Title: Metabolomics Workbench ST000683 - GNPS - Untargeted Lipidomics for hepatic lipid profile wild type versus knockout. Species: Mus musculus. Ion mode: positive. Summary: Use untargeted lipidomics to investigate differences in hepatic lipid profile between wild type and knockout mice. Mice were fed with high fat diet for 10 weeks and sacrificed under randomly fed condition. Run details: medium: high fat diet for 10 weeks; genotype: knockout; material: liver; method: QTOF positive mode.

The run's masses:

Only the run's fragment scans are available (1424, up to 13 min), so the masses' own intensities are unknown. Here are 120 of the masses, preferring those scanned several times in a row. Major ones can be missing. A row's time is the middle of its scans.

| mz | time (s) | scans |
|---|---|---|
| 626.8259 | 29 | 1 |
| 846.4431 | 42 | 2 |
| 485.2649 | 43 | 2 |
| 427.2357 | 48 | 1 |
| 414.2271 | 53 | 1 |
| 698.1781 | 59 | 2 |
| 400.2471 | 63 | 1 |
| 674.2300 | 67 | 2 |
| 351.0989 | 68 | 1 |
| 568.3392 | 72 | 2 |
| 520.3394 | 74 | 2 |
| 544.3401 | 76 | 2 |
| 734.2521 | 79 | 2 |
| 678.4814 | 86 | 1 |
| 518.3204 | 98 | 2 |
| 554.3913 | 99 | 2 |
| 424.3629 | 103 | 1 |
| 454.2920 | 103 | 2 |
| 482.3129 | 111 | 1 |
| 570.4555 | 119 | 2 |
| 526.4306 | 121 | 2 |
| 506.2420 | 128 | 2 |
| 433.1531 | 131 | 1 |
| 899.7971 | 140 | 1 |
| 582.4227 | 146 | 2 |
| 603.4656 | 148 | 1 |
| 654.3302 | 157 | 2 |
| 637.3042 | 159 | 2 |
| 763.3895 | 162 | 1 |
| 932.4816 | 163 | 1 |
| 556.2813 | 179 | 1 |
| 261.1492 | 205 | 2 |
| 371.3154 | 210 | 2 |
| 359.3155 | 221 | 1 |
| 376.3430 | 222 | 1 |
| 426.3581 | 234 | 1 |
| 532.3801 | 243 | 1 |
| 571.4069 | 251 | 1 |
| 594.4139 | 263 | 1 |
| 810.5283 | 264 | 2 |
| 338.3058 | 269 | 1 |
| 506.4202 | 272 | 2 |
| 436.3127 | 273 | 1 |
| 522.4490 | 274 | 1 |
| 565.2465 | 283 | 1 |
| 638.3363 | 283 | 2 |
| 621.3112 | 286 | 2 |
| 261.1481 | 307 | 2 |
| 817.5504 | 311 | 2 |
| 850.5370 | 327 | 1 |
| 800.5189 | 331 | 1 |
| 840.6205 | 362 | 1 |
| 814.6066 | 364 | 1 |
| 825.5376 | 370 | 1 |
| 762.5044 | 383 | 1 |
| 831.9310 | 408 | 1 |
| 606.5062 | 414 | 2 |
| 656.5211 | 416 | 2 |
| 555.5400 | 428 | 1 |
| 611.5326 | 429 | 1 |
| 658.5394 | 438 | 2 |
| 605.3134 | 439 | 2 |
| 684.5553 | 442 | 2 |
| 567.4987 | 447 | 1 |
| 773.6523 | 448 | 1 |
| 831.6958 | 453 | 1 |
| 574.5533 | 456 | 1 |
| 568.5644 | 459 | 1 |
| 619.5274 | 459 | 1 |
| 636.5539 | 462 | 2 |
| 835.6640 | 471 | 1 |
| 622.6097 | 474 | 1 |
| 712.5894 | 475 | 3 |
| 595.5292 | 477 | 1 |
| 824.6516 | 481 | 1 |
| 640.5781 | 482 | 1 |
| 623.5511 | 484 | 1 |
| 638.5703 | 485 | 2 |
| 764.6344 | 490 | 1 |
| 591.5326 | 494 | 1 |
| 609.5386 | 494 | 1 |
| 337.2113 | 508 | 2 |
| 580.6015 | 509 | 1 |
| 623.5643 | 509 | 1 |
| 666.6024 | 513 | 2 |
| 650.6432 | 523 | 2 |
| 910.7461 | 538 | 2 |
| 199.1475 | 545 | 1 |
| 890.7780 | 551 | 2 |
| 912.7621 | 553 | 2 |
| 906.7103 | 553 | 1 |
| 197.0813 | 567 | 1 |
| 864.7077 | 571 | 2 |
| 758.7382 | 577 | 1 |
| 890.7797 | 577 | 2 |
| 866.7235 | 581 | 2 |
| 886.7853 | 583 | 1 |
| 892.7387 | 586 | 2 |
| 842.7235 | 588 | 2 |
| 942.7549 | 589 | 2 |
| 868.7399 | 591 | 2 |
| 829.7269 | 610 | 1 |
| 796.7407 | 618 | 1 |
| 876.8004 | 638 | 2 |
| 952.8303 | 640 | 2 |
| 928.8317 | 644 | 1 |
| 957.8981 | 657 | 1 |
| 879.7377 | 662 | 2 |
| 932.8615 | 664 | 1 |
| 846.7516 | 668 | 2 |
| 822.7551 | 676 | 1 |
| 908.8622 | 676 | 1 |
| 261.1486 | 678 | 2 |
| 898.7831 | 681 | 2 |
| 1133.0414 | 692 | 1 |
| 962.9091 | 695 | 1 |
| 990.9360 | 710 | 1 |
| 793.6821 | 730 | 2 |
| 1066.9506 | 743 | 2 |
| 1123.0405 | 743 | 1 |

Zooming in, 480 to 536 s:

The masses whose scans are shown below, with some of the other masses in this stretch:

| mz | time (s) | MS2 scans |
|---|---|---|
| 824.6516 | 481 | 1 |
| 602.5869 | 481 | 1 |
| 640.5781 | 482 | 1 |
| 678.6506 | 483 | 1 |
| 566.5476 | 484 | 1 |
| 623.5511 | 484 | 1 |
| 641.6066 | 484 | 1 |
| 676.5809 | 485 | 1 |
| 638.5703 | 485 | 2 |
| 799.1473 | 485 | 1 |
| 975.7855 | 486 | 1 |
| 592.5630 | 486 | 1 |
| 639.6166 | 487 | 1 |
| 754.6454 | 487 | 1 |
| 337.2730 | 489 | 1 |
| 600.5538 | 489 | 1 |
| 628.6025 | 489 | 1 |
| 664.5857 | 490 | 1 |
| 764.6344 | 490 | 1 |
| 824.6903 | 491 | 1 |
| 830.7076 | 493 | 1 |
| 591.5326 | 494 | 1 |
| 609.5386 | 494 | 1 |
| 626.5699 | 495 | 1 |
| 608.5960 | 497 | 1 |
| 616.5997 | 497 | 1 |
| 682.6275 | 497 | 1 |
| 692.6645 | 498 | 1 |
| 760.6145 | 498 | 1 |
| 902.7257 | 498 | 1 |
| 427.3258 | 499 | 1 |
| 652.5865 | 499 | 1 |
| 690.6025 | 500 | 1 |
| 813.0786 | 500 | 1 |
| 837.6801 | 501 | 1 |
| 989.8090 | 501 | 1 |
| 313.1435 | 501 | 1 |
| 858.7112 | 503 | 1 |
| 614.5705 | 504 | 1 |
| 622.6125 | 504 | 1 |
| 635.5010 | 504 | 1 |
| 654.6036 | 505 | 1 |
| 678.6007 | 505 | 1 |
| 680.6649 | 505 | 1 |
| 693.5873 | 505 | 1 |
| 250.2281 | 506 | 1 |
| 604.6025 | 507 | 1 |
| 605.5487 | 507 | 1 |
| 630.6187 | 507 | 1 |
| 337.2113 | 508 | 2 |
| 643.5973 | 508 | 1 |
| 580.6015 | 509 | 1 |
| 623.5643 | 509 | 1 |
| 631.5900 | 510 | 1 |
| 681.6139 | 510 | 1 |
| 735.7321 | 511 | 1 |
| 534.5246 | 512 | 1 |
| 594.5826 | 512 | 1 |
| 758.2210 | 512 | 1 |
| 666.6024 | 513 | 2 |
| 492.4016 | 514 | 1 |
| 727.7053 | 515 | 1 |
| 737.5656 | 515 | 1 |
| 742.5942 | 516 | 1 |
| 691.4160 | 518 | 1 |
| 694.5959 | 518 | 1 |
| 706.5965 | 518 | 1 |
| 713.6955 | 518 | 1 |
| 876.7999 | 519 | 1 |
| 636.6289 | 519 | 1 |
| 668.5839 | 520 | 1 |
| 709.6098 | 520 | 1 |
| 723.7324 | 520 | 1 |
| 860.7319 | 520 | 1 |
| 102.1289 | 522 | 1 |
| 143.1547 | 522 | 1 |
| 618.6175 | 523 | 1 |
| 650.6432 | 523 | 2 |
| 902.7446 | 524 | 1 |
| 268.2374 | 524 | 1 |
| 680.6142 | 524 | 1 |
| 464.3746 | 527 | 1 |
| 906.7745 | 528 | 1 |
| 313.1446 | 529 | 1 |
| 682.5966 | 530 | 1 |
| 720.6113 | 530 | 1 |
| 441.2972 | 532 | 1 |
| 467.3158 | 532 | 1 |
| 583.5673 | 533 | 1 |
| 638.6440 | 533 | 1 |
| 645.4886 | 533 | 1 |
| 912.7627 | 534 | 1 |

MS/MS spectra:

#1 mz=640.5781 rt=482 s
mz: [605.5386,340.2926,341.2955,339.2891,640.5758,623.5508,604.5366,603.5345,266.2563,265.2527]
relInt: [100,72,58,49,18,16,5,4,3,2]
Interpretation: The ion is C39H76NO5+. (p = 0.98) Class: Glycerolipids. The selected precursor is its M+2 isotope peak.

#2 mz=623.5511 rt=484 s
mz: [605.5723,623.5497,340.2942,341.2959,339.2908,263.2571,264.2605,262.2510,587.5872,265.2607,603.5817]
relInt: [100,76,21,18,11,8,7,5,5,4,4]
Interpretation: Best ion formula, uncertain: C39H73O5+. The selected precursor is its M+2 isotope peak.

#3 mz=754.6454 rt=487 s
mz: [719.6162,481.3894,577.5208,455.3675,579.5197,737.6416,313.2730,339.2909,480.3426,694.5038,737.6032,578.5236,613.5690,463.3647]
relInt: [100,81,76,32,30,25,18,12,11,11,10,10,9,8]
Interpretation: Formula candidates: C45H89NO5P+, score 0.19.

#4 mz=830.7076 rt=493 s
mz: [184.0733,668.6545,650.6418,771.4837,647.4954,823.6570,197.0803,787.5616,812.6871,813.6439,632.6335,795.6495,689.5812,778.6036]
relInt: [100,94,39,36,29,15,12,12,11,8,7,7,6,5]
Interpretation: Neutral losses: C6H10O5 to 668.6545, C6H12O6 to 650.6418.

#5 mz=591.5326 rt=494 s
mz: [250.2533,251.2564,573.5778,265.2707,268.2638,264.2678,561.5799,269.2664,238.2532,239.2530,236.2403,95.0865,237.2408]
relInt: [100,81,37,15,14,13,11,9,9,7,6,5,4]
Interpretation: Best ion formula, uncertain: C38H71O4+. Another ion of the same compound would help confirm this.

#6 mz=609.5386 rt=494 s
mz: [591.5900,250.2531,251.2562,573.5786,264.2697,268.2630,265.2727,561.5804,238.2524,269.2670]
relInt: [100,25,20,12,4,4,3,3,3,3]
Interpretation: Best ion formula, uncertain: C38H73O5+. Much of the strong signal is not assigned to this ion.

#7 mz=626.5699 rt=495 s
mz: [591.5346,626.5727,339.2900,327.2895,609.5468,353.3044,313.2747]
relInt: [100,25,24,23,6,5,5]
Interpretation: Fragment formulas: 609.5468 C38H73O5+, 591.5346 C38H71O4+, 353.3044 C22H41O3+, 339.2900 C21H39O3+, 327.2895 C20H39O3+, 313.2747 C19H37O3+. Lipid: DG 17:0_18:1 (C38H72O5, [M+NH4]+). Double-bond positions are not determined.

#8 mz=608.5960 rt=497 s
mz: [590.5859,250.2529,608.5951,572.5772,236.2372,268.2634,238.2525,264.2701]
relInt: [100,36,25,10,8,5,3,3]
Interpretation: Tentatively the lipid Cer 39:1;O2 (C39H77NO3, [M+H]+). (p = 0.61)

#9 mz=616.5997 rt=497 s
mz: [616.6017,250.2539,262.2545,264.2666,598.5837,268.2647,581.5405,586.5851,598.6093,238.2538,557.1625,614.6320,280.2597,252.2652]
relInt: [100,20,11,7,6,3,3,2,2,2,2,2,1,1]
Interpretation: The ion is C41H78NO2+. (p = 0.95) Class: Sphingolipids. A better scan would help confirm this.

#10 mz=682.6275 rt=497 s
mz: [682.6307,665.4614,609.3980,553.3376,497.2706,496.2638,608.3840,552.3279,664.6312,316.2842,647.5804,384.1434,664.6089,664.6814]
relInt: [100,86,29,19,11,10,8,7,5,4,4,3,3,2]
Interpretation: Best ion formula, uncertain: C42H84NO5+.

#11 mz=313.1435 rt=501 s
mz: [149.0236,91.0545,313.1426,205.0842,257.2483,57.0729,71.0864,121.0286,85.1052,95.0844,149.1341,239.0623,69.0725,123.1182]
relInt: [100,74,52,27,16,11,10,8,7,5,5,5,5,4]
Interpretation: By mass alone: 91.0545 C7H7+, 71.0864 C5H11+.

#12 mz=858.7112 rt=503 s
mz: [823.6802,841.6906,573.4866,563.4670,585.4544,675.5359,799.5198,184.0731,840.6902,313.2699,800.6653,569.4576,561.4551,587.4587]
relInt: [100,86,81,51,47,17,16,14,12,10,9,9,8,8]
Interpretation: Neutral losses: NH3 to 841.6906, H2O + NH3 to 823.6802.

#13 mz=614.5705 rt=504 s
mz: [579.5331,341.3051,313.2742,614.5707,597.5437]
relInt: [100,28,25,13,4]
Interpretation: Level 3: DG 16:0_18:0 | C37H72O5 | [M+NH4]+. The spectrum gives chain length, not branching or attachment site.

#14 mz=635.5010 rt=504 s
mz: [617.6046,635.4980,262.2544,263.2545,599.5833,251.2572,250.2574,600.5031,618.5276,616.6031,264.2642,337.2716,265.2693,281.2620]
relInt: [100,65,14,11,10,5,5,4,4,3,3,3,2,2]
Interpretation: Comes out with scan 13, and the two masses fit one molecule, C37H72O5, as [M+NH4]+ there and [M+K]+ here. The ion is then C37H72KO5+.

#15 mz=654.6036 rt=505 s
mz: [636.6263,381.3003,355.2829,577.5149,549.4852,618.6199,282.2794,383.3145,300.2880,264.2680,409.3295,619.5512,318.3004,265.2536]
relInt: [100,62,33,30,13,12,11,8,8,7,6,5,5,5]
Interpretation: Fragment formulas: 577.5149 C37H69O4+, 383.3145 C23H43O4+, 355.2829 C21H39O4+, 282.2794 C18H36NO+. Best ion formula, uncertain: C40H80NO5+.

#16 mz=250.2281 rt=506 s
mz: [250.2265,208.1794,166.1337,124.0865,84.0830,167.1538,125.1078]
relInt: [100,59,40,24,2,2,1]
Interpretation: Likely formula C15H27N3 ([M+H]+, ion C15H28N3+). (p = 0.87)

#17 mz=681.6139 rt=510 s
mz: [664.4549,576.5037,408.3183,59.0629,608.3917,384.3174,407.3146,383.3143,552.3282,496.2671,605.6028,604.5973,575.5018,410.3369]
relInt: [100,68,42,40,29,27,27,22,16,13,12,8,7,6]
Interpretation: The ion is C41H81N2O5+. Another ion of the same compound would help confirm this. Much of the strong signal is not assigned to this ion.

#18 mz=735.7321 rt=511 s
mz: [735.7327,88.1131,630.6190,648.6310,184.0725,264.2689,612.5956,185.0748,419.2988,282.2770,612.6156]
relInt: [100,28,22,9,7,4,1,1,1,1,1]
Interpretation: Formula candidates: C47H95N2O3+, score 0.28. By mass alone: 88.1131 C5H14N+.

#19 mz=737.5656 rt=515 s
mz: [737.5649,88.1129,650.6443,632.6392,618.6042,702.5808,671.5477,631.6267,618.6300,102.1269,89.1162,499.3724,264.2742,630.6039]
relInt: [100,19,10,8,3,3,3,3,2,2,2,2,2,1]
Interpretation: Best ion formula, uncertain: C45H78NaO6+. Another ion of the same compound would help confirm this.

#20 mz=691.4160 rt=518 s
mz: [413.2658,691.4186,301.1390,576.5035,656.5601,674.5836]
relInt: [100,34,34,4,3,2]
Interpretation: Best ion formula, uncertain: C40H60NaO8+. (p = 0.65)

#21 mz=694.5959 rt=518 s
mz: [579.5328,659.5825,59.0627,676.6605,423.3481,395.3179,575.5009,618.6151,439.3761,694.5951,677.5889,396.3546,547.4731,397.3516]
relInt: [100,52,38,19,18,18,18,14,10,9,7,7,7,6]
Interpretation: Peaks explained: 579.5328 C37H71O4+, 575.5009 C37H67O4+, 423.3481 C26H47O4+, 395.3179 C24H43O4+. Best ion formula, uncertain: C42H80NO6+. (p = 0.69)

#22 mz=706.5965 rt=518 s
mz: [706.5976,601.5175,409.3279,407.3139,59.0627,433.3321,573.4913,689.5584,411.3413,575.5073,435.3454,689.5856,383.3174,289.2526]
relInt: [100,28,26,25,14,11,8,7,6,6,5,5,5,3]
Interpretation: Fragment formulas: 601.5175 C39H69O4+, 407.3139 C25H43O4+. Best ion formula, uncertain: C43H80NO6+. (p = 0.84) Class: Glycerolipids.

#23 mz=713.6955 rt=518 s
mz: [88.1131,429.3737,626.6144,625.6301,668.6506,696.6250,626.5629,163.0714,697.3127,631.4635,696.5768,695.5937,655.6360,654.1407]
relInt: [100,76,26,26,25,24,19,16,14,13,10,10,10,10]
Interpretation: By mass alone: 88.1131 C5H14N+.

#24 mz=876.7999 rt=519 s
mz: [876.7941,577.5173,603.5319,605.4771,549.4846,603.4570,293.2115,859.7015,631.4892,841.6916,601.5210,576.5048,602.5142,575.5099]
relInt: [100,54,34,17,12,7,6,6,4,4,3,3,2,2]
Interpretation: Level 3: TG 52:2 | C55H102O6 | [M+NH4]+. Sum composition; the individual chains are not resolved.

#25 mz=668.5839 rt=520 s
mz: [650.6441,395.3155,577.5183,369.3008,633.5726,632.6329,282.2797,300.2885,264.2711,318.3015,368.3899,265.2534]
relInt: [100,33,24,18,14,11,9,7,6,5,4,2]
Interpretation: The ion is C40H78NO6+.

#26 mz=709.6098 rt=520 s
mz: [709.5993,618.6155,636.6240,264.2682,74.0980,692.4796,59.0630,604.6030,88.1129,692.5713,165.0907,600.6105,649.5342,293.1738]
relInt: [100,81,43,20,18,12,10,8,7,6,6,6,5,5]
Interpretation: Best ion formula, uncertain: C42H81N2O6+. Another ion of the same compound would help confirm this. (p = 0.89)

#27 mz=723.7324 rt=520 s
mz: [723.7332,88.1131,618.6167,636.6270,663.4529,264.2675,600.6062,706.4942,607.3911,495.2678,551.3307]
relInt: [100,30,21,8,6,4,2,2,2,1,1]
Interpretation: Formula candidates: C46H95N2O3+, score 0.27. By mass alone: 88.1131 C5H14N+.

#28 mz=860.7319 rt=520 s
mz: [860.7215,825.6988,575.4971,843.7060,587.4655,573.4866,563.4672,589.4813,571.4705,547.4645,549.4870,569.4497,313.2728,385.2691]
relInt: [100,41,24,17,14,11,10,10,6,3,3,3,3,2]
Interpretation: Likely formula C53H94O7 ([M+NH4]+, ion C53H98NO7+). (p = 0.88) Class: Glycerolipids. A better scan would help confirm this.

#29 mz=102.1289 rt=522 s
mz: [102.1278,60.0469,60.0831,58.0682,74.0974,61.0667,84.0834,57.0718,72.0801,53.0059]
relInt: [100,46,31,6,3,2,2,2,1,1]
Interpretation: Neutral losses: C3H6 to 60.0831. By mass alone: 74.0974 C4H12N+.

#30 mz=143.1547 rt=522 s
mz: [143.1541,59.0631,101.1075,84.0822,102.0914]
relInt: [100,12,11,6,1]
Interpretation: Likely formula C8H18N2 ([M+H]+, ion C8H19N2+).

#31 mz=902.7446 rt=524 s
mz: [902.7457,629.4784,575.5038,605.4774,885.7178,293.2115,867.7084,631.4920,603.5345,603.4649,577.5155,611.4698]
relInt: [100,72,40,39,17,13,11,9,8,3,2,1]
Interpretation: Best ion formula, uncertain: C55H100NO8+.

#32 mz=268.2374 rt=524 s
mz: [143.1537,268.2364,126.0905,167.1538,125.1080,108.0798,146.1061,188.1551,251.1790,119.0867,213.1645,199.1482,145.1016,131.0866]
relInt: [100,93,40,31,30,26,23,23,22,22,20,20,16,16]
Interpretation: Formula candidates: C15H30N3O+, score 0.18. By mass alone: 143.1537 C8H19N2+, 125.1080 C7H13N2+.

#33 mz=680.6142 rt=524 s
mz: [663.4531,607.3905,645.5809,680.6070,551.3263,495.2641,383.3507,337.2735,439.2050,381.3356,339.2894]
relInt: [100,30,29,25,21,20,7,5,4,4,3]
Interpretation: Peaks explained: 645.5809 C42H77O4+, 383.3507 C24H47O3+, 337.2735 C21H37O3+. Best ion formula, uncertain: C42H82NO5+. Much of the strong signal is not assigned to this ion.

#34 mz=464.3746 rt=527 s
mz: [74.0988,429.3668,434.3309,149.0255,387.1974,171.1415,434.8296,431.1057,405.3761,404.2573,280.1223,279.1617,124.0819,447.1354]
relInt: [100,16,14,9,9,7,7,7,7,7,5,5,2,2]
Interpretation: Best ion formula, uncertain: C28H50NO4+. A better scan would help confirm this.

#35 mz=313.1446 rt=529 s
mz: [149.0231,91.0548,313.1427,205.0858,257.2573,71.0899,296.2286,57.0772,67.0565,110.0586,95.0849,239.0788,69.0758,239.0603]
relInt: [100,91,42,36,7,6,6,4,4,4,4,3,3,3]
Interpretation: Fragment formulas: 205.0858 C12H13O3+, 149.0231 C8H5O3+, 91.0548 C7H7+. Likely Benzyl butyl phthalate, CCCCOC(=O)c1ccccc1C(=O)OCc1ccccc1 or a close isomer (C19H20O4, [M+H]+). (p = 0.78). Class: Benzene and substituted derivatives.
Possible structures for C19H20O4 [M+H]+ (probability):
- Benzyl butyl phthalate, CCCCOC(=O)c1ccccc1C(=O)OCc1ccccc1, p=43%
- something else, p=57%

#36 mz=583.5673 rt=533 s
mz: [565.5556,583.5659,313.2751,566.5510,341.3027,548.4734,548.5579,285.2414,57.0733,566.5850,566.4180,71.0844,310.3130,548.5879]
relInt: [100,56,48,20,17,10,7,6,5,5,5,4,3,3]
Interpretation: Formula candidates: C37H75O4+, score 0.95. If right, neutral C37H74O4, [M+H]+. Neutral losses: H2O to 565.5556.

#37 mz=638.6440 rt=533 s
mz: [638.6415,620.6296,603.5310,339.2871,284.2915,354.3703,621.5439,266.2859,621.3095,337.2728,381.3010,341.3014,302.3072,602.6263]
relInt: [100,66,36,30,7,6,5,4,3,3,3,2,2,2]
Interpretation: Probably Cer 41:0;O2, C41H83NO3, as [M+H]+. A better scan would help confirm this. (p = 0.74)

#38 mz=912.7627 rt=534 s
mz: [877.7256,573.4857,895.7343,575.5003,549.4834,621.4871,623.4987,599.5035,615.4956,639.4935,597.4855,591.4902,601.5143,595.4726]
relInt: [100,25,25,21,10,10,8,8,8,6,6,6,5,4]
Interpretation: Best ion formula, uncertain: C57H102NO7+.

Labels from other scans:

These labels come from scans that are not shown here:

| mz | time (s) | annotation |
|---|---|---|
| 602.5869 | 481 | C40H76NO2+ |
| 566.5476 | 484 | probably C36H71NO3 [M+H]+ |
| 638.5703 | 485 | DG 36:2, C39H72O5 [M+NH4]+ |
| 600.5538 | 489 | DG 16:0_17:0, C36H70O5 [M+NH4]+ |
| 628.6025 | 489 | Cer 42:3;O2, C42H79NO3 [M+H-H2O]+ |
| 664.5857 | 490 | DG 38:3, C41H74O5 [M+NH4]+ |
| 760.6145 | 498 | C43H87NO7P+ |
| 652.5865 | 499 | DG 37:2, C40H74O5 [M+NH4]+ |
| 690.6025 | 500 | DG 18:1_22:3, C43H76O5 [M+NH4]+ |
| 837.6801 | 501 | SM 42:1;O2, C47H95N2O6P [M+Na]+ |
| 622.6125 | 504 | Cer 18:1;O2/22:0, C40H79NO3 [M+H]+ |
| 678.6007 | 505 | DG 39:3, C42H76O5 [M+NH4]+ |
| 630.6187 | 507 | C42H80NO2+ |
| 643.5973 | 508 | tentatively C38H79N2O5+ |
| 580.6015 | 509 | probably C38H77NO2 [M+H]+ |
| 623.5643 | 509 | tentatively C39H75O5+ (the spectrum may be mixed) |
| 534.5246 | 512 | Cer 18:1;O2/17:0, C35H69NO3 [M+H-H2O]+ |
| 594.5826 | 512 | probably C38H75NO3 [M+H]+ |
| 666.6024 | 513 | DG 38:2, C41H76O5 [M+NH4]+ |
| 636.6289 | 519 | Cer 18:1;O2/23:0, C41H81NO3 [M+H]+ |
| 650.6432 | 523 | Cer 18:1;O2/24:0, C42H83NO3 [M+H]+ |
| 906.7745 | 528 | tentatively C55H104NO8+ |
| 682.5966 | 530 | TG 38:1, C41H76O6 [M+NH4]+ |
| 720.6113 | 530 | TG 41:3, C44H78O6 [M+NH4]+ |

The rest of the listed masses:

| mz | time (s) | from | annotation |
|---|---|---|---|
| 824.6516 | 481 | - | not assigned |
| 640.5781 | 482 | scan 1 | perhaps an isotope peak of C39H76NO5+ |
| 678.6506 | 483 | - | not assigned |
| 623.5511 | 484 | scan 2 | perhaps an isotope peak of C39H73O5+ |
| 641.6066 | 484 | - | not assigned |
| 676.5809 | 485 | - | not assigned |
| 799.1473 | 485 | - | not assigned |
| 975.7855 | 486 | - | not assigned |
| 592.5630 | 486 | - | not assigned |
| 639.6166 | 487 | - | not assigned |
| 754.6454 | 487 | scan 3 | not assigned |
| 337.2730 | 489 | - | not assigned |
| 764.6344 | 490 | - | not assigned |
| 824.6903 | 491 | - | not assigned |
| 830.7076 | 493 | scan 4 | not assigned |
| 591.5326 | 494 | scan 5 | tentatively C38H71O4+ |
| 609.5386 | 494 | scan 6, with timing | probably [M+H]+ of the molecule that gives 626.5699 (DG 17:0_18:1) |
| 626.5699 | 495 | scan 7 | DG 17:0_18:1, C38H72O5 [M+NH4]+ |
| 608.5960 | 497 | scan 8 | tentatively Cer 39:1;O2, C39H77NO3 [M+H]+ |
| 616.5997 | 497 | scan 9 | probably C41H78NO2+ |
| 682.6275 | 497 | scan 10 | tentatively C42H84NO5+ |
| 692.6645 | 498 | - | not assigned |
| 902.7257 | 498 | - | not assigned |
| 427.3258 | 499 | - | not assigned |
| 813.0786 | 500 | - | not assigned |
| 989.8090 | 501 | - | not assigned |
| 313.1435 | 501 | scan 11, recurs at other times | not assigned (perhaps background, or a peak's tail) |
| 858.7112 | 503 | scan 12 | not assigned |
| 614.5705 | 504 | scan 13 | DG 16:0_18:0, C37H72O5 [M+NH4]+ |
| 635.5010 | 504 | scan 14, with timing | probably [M+K]+ of the molecule that gives 614.5705 (DG 16:0_18:0) |
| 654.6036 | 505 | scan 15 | tentatively C40H80NO5+ |
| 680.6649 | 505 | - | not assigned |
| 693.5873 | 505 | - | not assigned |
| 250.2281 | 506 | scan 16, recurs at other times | probably C15H27N3 [M+H]+ (perhaps background, or a peak's tail) |
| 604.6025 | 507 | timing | probably [M+H-H2O]+ of the molecule that gives 622.6125 (Cer 18:1;O2/22:0) |
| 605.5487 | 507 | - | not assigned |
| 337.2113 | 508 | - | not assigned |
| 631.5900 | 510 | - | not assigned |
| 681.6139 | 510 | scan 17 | probably C41H81N2O5+ (the spectrum may be mixed) |
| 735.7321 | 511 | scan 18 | not assigned |
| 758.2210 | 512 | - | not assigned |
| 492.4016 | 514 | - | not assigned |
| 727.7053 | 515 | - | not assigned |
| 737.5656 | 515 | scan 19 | tentatively C45H78NaO6+ |
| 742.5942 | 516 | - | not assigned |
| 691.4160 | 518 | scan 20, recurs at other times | tentatively C40H60NaO8+ (perhaps background, or a peak's tail) |
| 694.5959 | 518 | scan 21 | tentatively C42H80NO6+ |
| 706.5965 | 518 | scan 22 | tentatively C43H80NO6+ |
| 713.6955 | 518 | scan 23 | not assigned |
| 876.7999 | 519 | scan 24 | TG 52:2, C55H102O6 [M+NH4]+ |
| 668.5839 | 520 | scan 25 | probably C40H78NO6+ |
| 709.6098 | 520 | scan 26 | tentatively C42H81N2O6+ |
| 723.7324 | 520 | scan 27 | not assigned |
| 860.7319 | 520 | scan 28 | probably C53H94O7 [M+NH4]+ |
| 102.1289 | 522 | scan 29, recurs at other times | not assigned (perhaps background, or a peak's tail) |
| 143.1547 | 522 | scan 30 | probably C8H18N2 [M+H]+ |
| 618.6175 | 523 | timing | probably [M+H-H2O]+ of the molecule that gives 636.6289 (Cer 18:1;O2/23:0) |
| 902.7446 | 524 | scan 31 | tentatively C55H100NO8+ |
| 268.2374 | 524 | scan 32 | not assigned |
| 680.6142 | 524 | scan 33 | tentatively C42H82NO5+ (the spectrum may be mixed) |
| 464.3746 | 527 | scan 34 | tentatively C28H50NO4+ |
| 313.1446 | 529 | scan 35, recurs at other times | likely Benzyl butyl phthalate or an isomer, C19H20O4 [M+H]+, usually a lab contaminant (perhaps background, or a peak's tail) |
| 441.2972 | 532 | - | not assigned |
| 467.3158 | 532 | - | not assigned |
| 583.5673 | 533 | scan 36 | not assigned |
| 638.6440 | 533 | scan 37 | likely Cer 41:0;O2, C41H83NO3 [M+H]+ |
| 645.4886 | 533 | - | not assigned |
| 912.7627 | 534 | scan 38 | tentatively C57H102NO7+ |

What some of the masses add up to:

- At 495 s, 2 masses probably come from one molecule, DG 17:0_18:1 (C38H72O5): 626.5699 [M+NH4]+ and 609.5386 [M+H]+.
- At 504 s, 2 masses probably come from one molecule, DG 16:0_18:0 (C37H72O5): 614.5705 [M+NH4]+ and 635.5010 [M+K]+.
- At 504 s, 2 masses probably come from one molecule, Cer 18:1;O2/22:0 (C40H79NO3): 622.6125 [M+H]+ and 604.6025 [M+H-H2O]+.
- At 519 s, 2 masses probably come from one molecule, Cer 18:1;O2/23:0 (C41H81NO3): 636.6289 [M+H]+ and 618.6175 [M+H-H2O]+.